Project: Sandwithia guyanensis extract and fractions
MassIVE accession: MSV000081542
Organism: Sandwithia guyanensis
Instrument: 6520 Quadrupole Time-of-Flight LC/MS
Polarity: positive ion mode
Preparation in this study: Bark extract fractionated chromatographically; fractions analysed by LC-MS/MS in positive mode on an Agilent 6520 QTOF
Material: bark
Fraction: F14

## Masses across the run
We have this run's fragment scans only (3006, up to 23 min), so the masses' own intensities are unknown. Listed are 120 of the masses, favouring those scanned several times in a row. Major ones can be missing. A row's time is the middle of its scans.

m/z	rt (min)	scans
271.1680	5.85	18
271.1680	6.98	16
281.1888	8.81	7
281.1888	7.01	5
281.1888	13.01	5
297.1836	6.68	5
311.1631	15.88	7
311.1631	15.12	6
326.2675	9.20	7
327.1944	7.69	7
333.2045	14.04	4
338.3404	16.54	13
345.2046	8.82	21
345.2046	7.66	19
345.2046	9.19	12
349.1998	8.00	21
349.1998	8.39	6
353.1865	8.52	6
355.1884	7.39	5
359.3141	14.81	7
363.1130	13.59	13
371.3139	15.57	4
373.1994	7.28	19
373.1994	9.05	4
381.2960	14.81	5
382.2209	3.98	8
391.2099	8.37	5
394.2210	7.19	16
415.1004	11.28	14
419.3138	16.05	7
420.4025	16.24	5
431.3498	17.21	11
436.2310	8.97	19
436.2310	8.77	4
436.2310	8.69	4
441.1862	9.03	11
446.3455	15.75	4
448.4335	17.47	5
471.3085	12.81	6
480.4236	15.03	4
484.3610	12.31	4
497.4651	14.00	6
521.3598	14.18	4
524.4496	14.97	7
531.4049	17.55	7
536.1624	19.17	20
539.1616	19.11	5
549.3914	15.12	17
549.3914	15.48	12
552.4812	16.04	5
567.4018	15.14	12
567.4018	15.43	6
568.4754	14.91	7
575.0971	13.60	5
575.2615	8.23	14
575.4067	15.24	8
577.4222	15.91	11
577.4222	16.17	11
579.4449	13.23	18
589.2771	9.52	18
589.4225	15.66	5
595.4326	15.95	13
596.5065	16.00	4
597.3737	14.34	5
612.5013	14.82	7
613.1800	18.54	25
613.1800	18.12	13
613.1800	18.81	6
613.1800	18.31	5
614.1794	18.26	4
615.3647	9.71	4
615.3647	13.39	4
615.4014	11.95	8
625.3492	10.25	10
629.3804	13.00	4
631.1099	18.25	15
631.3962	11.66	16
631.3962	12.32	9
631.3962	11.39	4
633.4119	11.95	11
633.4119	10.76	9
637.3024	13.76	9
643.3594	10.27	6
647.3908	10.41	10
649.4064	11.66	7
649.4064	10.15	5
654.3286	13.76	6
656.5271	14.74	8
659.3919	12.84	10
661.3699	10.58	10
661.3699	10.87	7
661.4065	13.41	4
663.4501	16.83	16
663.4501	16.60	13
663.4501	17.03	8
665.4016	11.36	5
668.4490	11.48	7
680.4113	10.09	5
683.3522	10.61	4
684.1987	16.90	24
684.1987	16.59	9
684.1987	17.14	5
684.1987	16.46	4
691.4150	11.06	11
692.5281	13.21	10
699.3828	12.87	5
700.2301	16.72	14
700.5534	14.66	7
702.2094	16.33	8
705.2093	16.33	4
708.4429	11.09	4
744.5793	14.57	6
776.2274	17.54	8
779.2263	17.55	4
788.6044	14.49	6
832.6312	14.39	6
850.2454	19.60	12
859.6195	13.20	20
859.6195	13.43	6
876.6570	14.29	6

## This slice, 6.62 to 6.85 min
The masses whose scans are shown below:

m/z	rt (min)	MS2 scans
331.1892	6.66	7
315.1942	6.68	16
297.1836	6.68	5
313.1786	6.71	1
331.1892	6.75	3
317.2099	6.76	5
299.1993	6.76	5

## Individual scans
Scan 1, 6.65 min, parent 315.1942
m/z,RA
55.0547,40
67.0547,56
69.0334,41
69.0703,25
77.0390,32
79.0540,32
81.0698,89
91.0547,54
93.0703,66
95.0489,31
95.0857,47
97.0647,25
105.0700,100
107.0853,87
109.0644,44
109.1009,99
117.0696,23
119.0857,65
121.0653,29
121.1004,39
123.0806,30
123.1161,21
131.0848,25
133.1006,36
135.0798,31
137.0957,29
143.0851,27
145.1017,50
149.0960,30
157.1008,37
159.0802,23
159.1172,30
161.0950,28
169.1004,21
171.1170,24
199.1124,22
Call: The ion is C20H27O3+.
Peak assignments: m/z 55.0547 C4H7+; m/z 67.0547 C5H7+; m/z 69.0334 C4H5O+; m/z 69.0703 C5H9+; m/z 77.0390 C6H5+; m/z 79.0540 C6H7+; m/z 81.0698 C6H9+; m/z 91.0547 C7H7+; m/z 93.0703 C7H9+; m/z 95.0489 C6H7O+; m/z 95.0857 C7H11+; m/z 97.0647 C6H9O+; m/z 105.0700 C8H9+; m/z 107.0853 C8H11+; m/z 109.0644 C7H9O+; m/z 109.1009 C8H13+; m/z 117.0696 C9H9+; m/z 119.0857 C9H11+; m/z 121.0653 C8H9O+; m/z 121.1004 C9H13+; m/z 123.0806 C8H11O+; m/z 123.1161 C9H15+; m/z 131.0848 C10H11+; m/z 133.1006 C10H13+; m/z 135.0798 C9H11O+; m/z 137.0957 C9H13O+; m/z 143.0851 C11H11+; m/z 145.1017 C11H13+; m/z 149.0960 C10H13O+; m/z 157.1008 C12H13+; m/z 159.0802 C11H11O+; m/z 159.1172 C12H15+; m/z 169.1004 C13H13+; m/z 171.1170 C13H15+; m/z 199.1124 C14H15O+

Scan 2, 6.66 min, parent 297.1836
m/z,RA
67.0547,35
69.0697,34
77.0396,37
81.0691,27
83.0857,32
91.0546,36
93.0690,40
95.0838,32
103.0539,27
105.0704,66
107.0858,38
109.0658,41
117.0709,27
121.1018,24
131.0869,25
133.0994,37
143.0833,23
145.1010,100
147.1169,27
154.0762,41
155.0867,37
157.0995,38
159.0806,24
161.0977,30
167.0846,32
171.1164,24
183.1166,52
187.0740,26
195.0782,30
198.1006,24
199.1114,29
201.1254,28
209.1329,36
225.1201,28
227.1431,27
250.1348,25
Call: The ion is C20H25O2+.
Possible structures for C20H24O2 [M+H]+ (probability): Exemestane, C=C1CC2C(CCC3(C)C(=O)CCC23)C2(C)C=CC(=O)C=C12 (0.32); not listed (0.68)
Peak assignments: m/z 67.0547 C5H7+; m/z 69.0697 C5H9+; m/z 81.0691 C6H9+; m/z 83.0857 C6H11+; m/z 91.0546 C7H7+; m/z 93.0690 C7H9+; m/z 103.0539 C8H7+; m/z 105.0704 C8H9+; m/z 107.0858 C8H11+; m/z 109.0658 C7H9O+; m/z 117.0709 C9H9+; m/z 121.1018 C9H13+; m/z 145.1010 C11H13+; m/z 147.1169 C11H15+; m/z 159.0806 C11H11O+; m/z 167.0846 C13H11+; m/z 171.1164 C13H15+; m/z 183.1166 C14H15+; m/z 199.1114 C14H15O+; m/z 209.1329 C16H17+; m/z 227.1431 C16H19O+; m/z 250.1348 C18H18O+•

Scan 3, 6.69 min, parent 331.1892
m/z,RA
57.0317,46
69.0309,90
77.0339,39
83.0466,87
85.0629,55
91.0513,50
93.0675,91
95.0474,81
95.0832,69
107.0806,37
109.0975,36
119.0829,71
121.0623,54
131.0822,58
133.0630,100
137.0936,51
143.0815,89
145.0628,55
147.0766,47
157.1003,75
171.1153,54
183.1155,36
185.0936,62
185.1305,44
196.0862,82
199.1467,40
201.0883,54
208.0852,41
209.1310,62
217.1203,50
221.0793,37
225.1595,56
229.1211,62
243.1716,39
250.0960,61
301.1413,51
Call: Best ion formula, uncertain: C20H27O4+. Some main peaks are unassigned, so the spectrum may be mixed.

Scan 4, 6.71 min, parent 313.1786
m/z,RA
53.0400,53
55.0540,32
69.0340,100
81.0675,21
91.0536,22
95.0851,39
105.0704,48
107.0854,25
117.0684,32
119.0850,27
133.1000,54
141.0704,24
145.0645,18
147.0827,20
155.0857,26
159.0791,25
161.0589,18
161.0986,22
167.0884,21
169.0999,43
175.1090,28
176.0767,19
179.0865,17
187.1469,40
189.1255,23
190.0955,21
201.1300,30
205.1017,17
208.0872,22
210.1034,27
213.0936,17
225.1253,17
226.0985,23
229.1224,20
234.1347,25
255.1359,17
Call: The ion is C20H25O3+.

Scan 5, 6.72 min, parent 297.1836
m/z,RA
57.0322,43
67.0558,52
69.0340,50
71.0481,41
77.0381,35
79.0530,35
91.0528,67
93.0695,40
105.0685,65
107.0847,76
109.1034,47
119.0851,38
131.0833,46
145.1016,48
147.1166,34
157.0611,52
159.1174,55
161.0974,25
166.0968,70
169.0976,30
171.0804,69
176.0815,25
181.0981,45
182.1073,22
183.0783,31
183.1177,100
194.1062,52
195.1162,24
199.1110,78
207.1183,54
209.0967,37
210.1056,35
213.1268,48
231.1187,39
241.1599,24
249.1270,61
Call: The ion is C20H25O2+.

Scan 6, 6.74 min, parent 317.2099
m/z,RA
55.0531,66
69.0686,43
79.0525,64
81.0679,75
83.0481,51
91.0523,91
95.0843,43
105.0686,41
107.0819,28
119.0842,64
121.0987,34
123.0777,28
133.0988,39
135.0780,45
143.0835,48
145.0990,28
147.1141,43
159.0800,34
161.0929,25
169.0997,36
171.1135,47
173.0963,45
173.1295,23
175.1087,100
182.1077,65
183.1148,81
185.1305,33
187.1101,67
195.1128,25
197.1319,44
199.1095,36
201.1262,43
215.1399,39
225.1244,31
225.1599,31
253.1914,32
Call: Ion C20H29O3+, likely [M+H]+ of C20H28O3; structure open. Some main peaks are unassigned, so the spectrum may be mixed.

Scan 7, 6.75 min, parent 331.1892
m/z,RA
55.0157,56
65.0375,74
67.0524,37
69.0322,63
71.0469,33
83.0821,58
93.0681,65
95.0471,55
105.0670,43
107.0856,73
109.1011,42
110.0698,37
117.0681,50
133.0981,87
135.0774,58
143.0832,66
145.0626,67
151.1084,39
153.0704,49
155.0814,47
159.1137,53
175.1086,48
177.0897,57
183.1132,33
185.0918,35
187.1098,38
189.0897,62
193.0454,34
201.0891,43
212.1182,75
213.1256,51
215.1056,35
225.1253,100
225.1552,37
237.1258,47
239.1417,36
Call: Best ion formula, uncertain: C20H27O4+. Some main peaks are unassigned, so the spectrum may be mixed.

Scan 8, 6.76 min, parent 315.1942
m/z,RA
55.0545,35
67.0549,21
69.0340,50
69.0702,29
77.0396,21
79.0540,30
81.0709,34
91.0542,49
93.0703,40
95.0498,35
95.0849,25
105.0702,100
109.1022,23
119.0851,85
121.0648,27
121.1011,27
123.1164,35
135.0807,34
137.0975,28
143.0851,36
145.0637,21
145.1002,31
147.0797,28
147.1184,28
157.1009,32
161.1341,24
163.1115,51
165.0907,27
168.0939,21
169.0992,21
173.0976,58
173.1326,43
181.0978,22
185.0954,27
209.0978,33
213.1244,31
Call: Ion C20H27O3+, likely [M+H]+ of C20H26O3; structure open.
Possible structures for C20H26O3 [M+H]+ (probability): 4-Oxoretinoic acid, CC(C=CC1=C(C)C(=O)CCC1(C)C)=CC=CC(C)=CC(=O)O (0.29); 4-Oxo-13-cis-retinoate, CC(C=CC1=C(C)CCC(=O)C1(C)C)=CC=CC(C)=CC(=O)O (0.03); not listed (0.68)
Peak assignments: m/z 55.0545 C4H7+; m/z 67.0549 C5H7+; m/z 69.0340 C4H5O+; m/z 69.0702 C5H9+; m/z 77.0396 C6H5+; m/z 79.0540 C6H7+; m/z 81.0709 C6H9+; m/z 91.0542 C7H7+; m/z 93.0703 C7H9+; m/z 95.0498 C6H7O+; m/z 95.0849 C7H11+; m/z 105.0702 C8H9+; m/z 109.1022 C8H13+; m/z 119.0851 C9H11+; m/z 121.0648 C8H9O+; m/z 121.1011 C9H13+; m/z 123.1164 C9H15+; m/z 135.0807 C9H11O+; m/z 143.0851 C11H11+; m/z 147.0797 C10H11O+; m/z 157.1009 C12H13+; m/z 163.1115 C11H15O+; m/z 165.0907 C10H13O2+; m/z 168.0939 C13H12+•; m/z 173.1326 C13H17+; m/z 185.0954 C13H13O+

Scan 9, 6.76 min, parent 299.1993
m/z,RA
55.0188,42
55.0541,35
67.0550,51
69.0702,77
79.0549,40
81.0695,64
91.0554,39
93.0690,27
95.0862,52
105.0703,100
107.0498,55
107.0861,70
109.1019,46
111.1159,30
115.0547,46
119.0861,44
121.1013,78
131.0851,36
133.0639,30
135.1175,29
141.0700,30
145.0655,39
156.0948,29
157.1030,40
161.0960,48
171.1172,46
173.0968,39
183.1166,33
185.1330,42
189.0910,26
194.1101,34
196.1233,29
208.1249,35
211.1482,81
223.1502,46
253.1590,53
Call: The ion is C20H27O2+.
Peak assignments: m/z 55.0188 C3H3O+; m/z 55.0541 C4H7+; m/z 67.0550 C5H7+; m/z 69.0702 C5H9+; m/z 79.0549 C6H7+; m/z 81.0695 C6H9+; m/z 93.0690 C7H9+; m/z 95.0862 C7H11+; m/z 105.0703 C8H9+; m/z 107.0498 C7H7O+; m/z 107.0861 C8H11+; m/z 109.1019 C8H13+; m/z 111.1159 C8H15+; m/z 115.0547 C9H7+; m/z 119.0861 C9H11+; m/z 121.1013 C9H13+; m/z 131.0851 C10H11+; m/z 133.0639 C9H9O+; m/z 135.1175 C10H15+; m/z 141.0700 C11H9+; m/z 145.0655 C10H9O+; m/z 161.0960 C11H13O+; m/z 171.1172 C13H15+; m/z 173.0968 C12H13O+; m/z 183.1166 C14H15+; m/z 185.1330 C14H17+; m/z 189.0910 C12H13O2+; m/z 208.1249 C16H16+•; m/z 211.1482 C16H19+; m/z 253.1590 C18H21O+

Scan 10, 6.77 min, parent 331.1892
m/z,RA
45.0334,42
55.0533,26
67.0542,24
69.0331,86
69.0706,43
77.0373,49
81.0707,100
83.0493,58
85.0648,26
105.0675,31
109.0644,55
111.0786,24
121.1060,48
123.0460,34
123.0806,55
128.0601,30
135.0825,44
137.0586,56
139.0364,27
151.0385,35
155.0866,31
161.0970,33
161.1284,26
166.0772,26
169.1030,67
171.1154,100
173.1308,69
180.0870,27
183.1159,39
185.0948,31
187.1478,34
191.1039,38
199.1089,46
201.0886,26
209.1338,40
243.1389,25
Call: Ion C20H27O4+, likely [M+H]+ of C20H26O4; structure open.

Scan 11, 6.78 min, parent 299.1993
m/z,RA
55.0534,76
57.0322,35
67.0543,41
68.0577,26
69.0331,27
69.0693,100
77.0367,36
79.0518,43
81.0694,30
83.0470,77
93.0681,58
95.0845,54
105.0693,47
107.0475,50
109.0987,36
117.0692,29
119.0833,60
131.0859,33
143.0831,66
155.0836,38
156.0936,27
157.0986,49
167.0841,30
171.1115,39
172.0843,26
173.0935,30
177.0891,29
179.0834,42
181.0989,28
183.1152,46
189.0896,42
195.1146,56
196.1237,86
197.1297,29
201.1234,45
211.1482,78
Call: The ion is C20H27O2+. This scan alone may not settle the call. Some main peaks are unassigned, so the spectrum may be mixed.

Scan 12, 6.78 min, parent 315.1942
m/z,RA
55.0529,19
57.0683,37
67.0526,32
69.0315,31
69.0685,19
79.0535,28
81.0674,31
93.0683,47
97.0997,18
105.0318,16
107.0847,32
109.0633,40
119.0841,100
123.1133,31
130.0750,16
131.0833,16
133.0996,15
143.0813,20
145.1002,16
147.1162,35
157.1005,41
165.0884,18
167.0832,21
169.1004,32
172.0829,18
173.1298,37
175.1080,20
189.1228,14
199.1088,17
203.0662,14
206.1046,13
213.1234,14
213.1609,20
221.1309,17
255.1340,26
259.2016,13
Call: The ion is C20H27O3+. Some main peaks are unassigned, so the spectrum may be mixed.

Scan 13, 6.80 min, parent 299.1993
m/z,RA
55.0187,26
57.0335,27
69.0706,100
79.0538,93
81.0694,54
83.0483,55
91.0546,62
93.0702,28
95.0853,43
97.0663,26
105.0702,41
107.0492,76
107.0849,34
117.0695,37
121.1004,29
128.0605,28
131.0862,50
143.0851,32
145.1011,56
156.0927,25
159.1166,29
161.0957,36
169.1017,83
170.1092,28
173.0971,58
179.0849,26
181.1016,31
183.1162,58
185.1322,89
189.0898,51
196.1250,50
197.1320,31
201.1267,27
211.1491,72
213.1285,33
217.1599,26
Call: The ion is C20H27O2+.
Peak assignments: m/z 55.0187 C3H3O+; m/z 57.0335 C3H5O+; m/z 69.0706 C5H9+; m/z 79.0538 C6H7+; m/z 81.0694 C6H9+; m/z 83.0483 C5H7O+; m/z 91.0546 C7H7+; m/z 93.0702 C7H9+; m/z 95.0853 C7H11+; m/z 105.0702 C8H9+; m/z 107.0492 C7H7O+; m/z 107.0849 C8H11+; m/z 117.0695 C9H9+; m/z 121.1004 C9H13+; m/z 131.0862 C10H11+; m/z 143.0851 C11H11+; m/z 145.1011 C11H13+; m/z 156.0927 C12H12+•; m/z 159.1166 C12H15+; m/z 161.0957 C11H13O+; m/z 169.1017 C13H13+; m/z 170.1092 C13H14+•; m/z 173.0971 C12H13O+; m/z 181.1016 C14H13+; m/z 183.1162 C14H15+; m/z 185.1322 C14H17+; m/z 196.1250 C15H16+•; m/z 197.1320 C15H17+; m/z 201.1267 C14H17O+; m/z 211.1491 C16H19+; m/z 213.1285 C15H17O+

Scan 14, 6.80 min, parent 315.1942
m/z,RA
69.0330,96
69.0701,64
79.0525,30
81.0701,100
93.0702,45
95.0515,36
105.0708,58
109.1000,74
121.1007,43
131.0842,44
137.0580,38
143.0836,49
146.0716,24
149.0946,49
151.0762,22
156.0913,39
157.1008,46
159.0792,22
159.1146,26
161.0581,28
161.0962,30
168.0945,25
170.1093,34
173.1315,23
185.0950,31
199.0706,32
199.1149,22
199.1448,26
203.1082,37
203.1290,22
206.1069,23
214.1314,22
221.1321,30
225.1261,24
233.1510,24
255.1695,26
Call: The ion is C20H27O3+.

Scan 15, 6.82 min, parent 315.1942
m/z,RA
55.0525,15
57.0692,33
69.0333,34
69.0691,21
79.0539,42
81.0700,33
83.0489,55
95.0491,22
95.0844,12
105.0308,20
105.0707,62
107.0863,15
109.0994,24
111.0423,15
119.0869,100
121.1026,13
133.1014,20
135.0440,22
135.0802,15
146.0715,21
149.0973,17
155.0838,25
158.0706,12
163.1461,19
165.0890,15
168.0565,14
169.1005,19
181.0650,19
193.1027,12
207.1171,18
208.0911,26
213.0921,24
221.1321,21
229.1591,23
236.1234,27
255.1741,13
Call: The ion is C20H27O3+.
Peak assignments: m/z 57.0692 C4H9+; m/z 69.0333 C4H5O+; m/z 69.0691 C5H9+; m/z 79.0539 C6H7+; m/z 81.0700 C6H9+; m/z 83.0489 C5H7O+; m/z 95.0491 C6H7O+; m/z 105.0707 C8H9+; m/z 107.0863 C8H11+; m/z 133.1014 C10H13+; m/z 135.0440 C8H7O2+; m/z 135.0802 C9H11O+; m/z 168.0565 C12H8O+•; m/z 169.1005 C13H13+; m/z 213.0921 C14H13O2+; m/z 221.1321 C17H17+; m/z 229.1591 C16H21O+; m/z 255.1741 C18H23O+

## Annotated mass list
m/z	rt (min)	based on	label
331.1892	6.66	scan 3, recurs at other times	tentatively C20H27O4+ (the spectrum may be mixed) (perhaps background, or a peak's tail)
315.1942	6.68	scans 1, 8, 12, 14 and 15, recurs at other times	probably C20H26O3 [M+H]+ (perhaps background, or a peak's tail)
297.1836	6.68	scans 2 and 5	C20H25O2+
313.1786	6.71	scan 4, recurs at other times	probably C20H25O3+ (perhaps background, or a peak's tail)
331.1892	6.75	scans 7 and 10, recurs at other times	probably C20H26O4 [M+H]+ (perhaps background, or a peak's tail)
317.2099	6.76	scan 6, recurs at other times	probably C20H28O3 [M+H]+ (the spectrum may be mixed) (perhaps background, or a peak's tail)
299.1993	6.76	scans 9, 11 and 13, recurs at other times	C20H27O2+ (perhaps background, or a peak's tail)